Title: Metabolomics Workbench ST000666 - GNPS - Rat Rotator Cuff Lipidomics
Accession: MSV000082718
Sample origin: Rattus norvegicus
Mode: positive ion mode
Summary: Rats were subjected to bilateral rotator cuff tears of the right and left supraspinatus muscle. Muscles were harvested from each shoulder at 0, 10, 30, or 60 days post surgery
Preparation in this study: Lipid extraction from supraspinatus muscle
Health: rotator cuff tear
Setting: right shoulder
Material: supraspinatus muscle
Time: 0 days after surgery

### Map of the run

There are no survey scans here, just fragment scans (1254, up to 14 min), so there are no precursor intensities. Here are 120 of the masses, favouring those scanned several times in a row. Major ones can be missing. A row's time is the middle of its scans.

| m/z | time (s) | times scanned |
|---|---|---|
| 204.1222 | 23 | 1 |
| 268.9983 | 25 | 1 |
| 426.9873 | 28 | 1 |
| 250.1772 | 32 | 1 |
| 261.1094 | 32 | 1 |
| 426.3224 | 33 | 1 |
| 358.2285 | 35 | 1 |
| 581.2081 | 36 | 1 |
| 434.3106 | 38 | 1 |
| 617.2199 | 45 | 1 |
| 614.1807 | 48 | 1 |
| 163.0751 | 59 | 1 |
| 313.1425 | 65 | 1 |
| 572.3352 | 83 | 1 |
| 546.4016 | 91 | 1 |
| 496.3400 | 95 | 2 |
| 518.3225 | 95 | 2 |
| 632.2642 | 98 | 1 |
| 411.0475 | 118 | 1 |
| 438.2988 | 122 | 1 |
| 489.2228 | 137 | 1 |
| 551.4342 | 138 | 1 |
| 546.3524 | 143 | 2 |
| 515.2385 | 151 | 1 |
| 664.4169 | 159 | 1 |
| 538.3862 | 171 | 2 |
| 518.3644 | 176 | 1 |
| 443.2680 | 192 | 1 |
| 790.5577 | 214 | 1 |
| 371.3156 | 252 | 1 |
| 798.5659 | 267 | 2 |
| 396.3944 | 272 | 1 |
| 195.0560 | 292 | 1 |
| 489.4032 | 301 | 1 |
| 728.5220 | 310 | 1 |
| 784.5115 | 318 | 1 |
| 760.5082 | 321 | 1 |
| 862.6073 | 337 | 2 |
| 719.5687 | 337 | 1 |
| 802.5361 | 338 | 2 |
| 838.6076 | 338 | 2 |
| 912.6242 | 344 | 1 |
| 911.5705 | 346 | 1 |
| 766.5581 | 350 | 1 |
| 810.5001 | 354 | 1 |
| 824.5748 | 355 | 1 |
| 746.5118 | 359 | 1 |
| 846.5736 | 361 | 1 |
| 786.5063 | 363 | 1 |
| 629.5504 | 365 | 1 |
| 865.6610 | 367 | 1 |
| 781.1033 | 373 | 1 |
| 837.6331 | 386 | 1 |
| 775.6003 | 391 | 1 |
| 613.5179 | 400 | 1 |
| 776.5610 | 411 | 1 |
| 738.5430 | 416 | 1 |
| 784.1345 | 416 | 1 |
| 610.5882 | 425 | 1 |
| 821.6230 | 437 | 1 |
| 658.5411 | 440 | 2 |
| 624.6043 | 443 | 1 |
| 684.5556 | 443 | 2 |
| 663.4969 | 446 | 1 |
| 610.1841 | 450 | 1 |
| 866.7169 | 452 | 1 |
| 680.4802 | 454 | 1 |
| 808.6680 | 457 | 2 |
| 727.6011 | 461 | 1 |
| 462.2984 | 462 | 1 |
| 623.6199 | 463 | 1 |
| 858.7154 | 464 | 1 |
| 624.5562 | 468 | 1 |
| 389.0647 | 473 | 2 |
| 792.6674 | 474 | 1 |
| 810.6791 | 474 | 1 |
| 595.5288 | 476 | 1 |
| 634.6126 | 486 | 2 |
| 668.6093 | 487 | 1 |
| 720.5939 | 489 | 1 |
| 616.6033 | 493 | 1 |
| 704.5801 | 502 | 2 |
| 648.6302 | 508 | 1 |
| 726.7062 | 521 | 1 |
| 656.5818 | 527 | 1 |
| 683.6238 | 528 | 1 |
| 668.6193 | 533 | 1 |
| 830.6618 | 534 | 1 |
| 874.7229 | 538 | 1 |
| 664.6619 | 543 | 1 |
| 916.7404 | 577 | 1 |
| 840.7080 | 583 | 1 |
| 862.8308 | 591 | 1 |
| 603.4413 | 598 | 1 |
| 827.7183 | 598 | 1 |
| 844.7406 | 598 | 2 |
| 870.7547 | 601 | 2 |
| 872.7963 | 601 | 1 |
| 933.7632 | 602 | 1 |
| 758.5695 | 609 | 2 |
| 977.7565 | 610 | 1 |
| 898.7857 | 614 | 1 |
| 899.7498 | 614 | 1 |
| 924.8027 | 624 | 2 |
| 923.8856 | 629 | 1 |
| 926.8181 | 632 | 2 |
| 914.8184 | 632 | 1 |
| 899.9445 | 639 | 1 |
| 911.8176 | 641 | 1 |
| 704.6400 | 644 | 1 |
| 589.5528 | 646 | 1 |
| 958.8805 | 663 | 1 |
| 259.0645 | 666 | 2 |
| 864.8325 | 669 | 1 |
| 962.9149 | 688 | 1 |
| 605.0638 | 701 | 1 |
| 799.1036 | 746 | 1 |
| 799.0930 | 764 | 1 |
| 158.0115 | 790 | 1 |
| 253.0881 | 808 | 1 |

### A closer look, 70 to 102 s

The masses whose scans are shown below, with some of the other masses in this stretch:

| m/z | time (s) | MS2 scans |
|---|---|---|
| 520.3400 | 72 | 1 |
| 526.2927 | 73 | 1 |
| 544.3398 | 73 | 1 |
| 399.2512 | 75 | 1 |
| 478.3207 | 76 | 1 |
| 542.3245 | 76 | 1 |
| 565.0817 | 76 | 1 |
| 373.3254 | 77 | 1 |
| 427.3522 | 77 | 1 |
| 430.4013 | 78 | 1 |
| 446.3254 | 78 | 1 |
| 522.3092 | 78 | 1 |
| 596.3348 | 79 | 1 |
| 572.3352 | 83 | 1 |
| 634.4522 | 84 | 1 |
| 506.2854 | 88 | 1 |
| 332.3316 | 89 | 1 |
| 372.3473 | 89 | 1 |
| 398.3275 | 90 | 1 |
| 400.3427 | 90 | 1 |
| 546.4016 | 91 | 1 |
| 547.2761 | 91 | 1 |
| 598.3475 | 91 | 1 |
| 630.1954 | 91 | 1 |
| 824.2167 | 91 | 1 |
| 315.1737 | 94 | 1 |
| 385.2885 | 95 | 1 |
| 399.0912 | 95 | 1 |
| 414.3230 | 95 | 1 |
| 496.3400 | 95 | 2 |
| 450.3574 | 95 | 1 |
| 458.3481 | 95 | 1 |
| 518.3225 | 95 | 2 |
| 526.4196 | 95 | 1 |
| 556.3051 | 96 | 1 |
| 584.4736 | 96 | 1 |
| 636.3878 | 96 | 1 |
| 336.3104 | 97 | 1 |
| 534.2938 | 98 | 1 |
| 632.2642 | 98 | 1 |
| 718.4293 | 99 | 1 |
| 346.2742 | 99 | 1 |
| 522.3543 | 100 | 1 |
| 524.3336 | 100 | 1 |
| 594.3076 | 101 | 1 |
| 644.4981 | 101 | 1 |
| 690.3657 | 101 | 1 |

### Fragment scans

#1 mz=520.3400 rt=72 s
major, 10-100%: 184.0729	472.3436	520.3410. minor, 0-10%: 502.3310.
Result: Tentatively the lipid LPC 18:2 (C26H50NO7P, [M+H]+). Estimated probability 0.64.
Peaks:
m/z 520.3410 C26H51NO7P+ (precursor)
m/z 502.3310 C26H49NO6P+ (H2O lost)
m/z 184.0729 C5H15NO4P+

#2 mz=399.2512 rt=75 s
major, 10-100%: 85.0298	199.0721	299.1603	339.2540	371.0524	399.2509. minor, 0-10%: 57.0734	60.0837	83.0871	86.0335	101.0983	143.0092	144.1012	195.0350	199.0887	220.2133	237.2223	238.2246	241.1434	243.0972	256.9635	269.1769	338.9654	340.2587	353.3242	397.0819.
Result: Tri(butoxyethyl)phosphate, CCCCOCCOP(=O)(OCCOCCCC)OCCOCCCC; C18H39O7P, [M+H]+. No standard was run.

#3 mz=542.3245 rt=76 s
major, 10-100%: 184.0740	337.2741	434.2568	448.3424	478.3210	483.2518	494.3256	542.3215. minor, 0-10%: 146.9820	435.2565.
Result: Comes out with scan 1, and the two masses fit one molecule, C26H50NO7P, as [M+H]+ there and [M+Na]+ here. So this ion is probably C26H50NNaO7P+.
Peaks:
m/z 542.3215 C26H50NNaO7P+ (precursor)
m/z 494.3256 C24H49NO7P+ (C2HNa lost)
m/z 448.3424 C25H47NNaO4+ (CH3O3P lost)
m/z 337.2741 C21H37O3+
m/z 146.9820 C2H5NaO4P+

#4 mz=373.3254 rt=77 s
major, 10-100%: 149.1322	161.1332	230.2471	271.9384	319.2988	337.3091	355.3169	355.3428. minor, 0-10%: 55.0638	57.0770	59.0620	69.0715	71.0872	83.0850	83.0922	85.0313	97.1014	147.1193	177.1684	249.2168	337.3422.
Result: Low-mass fragments fit 161.1332 C12H17+, 149.1322 C11H17+.

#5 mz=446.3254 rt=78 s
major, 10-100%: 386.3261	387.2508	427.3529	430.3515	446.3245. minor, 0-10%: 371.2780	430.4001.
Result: Tentative composition C27H44NO4+. Estimated probability 0.56.
Peaks:
m/z 446.3245 C27H44NO4+ (precursor)
m/z 387.2508 C24H35O4+ (C3H9N lost)

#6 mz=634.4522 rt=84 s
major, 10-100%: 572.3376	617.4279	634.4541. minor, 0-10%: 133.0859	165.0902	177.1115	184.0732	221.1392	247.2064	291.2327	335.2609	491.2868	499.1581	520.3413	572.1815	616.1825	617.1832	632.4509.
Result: Tentative composition C33H64NO10+. The call may need more than this one scan. Estimated probability 0.54.
Peaks:
m/z 634.4541 C33H64NO10+ (precursor)
m/z 617.4279 C33H61O10+ (NH3 lost)
m/z 520.3413 C30H48O7+•
m/z 491.2868 C24H43O10+
m/z 291.2327 C19H31O2+
m/z 247.2064 C17H27O+
m/z 177.1115 C8H17O4+
Ranked candidates for C33H60O10 [M+NH4]+:
Nonoxynol-9, CCCCCCCCCc1ccc(OCCOCCOCCOCCOCCOCCOCCOCCOCCO)cc1, p=31%
not listed, p=69%

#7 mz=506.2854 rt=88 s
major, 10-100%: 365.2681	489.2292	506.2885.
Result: Tentative composition C24H45NO8P+. Estimated probability 0.69.
Peaks:
m/z 506.2885 C24H45NO8P+ (precursor)
m/z 365.2681 C22H37O4+

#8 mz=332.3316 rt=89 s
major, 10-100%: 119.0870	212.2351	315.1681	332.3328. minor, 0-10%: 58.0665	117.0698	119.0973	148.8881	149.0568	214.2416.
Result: The ion is C23H42N+. A better scan would help confirm this.

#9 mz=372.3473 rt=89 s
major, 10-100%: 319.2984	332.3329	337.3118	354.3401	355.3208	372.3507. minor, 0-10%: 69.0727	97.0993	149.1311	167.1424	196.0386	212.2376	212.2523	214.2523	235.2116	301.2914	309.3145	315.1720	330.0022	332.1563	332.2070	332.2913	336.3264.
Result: The ion is C22H46NO3+. Much of the strong signal is not assigned to this ion.

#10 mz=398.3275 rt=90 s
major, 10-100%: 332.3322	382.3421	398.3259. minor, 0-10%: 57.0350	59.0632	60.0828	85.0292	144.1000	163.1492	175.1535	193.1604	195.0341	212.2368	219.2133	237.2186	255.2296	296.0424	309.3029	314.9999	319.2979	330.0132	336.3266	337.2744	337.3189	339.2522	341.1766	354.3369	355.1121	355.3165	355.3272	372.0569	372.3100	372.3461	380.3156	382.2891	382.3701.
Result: Tentative composition C23H44NO4+.

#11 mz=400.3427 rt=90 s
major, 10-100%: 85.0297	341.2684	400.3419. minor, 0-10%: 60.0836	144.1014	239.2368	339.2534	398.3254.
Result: The ion is C23H46NO4+.

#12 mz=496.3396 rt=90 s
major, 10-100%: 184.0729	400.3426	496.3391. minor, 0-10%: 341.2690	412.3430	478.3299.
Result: The ion is C24H51NO7P+. Estimated probability 1.00. Class: Glycerophospholipids.
Peaks:
m/z 496.3391 C24H51NO7P+ (precursor)
m/z 478.3299 C24H49NO6P+ (H2O lost)
m/z 412.3430 C24H46NO4+
m/z 400.3426 C23H46NO4+ (CH5O3P lost)
m/z 184.0729 C5H15NO4P+

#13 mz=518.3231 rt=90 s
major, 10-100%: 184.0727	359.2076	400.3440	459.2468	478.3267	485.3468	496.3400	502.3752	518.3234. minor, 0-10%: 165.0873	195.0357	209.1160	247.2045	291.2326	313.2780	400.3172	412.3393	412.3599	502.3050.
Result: Tentative composition C24H50NNaO7P+. A better scan would help confirm this. Much of the strong signal is not assigned to this ion.

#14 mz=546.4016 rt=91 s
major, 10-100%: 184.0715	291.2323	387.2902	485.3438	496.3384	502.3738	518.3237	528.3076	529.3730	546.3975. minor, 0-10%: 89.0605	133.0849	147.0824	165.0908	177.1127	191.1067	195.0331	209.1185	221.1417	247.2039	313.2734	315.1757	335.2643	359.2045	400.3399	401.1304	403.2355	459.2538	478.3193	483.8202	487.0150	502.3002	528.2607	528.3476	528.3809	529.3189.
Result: Mass differences fit NH3 to 529.3730. Low-mass fragments fit 89.0605 C4H9O2+.

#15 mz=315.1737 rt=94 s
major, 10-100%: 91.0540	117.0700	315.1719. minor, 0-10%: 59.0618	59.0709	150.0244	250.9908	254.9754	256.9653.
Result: Ranked ion formulas (unconfirmed): C23H23O+, score 0.57; C15H27N2O3S+, score 0.11. Assuming C23H23O+: assigned ions: 117.0700 C9H9+, 91.0540 C7H7+.

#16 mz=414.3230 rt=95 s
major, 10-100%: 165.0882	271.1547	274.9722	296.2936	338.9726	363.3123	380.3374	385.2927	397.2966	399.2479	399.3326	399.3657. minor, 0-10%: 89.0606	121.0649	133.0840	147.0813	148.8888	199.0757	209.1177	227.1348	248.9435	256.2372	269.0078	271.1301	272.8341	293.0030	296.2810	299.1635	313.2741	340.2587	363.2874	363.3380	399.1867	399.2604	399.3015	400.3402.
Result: Mass differences fit NH3 to 397.2966. Ranked ion formulas (unconfirmed): C23H44NO5+, score 0.78. Assuming C23H44NO5+: peaks explained: 397.2966 C23H41O5+, 385.2927 C22H41O5+, 313.2741 C19H37O3+, 296.2936 C19H38NO+, 271.1547 C14H23O5+, 209.1177 C12H17O3+, 147.0813 C10H11O+, 121.0649 C8H9O+.

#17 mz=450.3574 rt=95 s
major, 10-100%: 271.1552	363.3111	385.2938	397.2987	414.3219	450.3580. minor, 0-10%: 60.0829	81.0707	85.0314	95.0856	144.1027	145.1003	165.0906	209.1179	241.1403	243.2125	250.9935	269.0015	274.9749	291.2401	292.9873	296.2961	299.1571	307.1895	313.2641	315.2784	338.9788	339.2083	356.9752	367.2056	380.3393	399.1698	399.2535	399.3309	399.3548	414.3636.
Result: Tentative composition C27H48NO4+.

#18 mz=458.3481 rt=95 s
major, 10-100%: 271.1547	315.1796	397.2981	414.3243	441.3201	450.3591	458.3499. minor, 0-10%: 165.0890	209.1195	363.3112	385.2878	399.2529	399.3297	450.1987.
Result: Tentative composition C25H48NO6+. A better scan would help confirm this.

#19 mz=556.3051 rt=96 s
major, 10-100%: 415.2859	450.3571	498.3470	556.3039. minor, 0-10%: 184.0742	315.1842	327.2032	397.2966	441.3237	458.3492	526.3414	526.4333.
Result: The ion is C28H47NO8P+. Estimated probability 0.94.
Peaks:
m/z 556.3039 C28H47NO8P+ (precursor)
m/z 415.2859 C26H39O4+

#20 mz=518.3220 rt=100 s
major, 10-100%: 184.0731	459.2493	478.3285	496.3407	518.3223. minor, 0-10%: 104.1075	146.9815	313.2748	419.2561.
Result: The ion is C24H50NNaO7P+. Estimated probability 0.99.
Peaks:
m/z 518.3223 C24H50NNaO7P+ (precursor)
m/z 459.2493 C21H41NaO7P+ (C3H9N lost)
m/z 313.2748 C19H37O3+
m/z 146.9815 C2H5NaO4P+
m/z 104.1075 C5H14NO+

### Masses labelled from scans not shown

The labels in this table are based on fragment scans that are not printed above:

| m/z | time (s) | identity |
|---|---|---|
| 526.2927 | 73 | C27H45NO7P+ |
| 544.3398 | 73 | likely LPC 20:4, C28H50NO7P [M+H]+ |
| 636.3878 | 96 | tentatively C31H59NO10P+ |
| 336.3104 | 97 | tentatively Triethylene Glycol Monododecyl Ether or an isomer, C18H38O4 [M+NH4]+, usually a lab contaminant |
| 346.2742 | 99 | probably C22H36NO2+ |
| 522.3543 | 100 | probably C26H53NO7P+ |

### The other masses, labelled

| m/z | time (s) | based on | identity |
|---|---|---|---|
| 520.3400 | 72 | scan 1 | tentatively LPC 18:2, C26H50NO7P [M+H]+ |
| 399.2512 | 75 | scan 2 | likely Tri(butoxyethyl)phosphate, C18H39O7P [M+H]+, usually a lab contaminant |
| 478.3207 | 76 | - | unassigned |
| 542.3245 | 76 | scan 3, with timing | probably [M+Na]+ of the molecule that gives 520.3400 (tentatively LPC 18:2) |
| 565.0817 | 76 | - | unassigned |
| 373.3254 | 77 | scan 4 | unassigned |
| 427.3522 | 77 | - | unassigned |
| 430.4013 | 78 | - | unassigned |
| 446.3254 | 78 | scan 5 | tentatively C27H44NO4+ |
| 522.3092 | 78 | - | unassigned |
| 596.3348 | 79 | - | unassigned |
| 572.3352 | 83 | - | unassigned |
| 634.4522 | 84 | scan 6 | tentatively C33H64NO10+ |
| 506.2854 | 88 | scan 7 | tentatively C24H45NO8P+ |
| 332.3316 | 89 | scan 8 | probably C23H42N+ |
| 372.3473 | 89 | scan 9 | probably C22H46NO3+ (the spectrum may be mixed) |
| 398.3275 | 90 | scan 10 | tentatively C23H44NO4+ |
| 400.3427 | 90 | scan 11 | probably C23H46NO4+ |
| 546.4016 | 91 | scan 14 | unassigned |
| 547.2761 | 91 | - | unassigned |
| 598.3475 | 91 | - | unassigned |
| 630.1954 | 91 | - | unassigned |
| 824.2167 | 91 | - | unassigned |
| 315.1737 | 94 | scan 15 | unassigned |
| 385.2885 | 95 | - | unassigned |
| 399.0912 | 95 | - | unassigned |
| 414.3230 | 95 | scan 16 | unassigned |
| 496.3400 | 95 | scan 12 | C24H51NO7P+ |
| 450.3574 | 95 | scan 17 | tentatively C27H48NO4+ |
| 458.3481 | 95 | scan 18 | tentatively C25H48NO6+ |
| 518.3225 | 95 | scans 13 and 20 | tentatively C24H50NNaO7P+ (the spectrum may be mixed) |
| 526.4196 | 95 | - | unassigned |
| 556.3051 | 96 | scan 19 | C28H47NO8P+ |
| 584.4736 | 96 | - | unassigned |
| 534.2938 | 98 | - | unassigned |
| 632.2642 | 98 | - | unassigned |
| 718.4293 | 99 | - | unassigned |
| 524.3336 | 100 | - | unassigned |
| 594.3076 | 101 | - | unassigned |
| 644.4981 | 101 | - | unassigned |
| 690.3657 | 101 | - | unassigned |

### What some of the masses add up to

- At 72 s, 2 masses probably come from one molecule, tentatively LPC 18:2 (C26H50NO7P): 520.3400 [M+H]+ and 542.3245 [M+Na]+.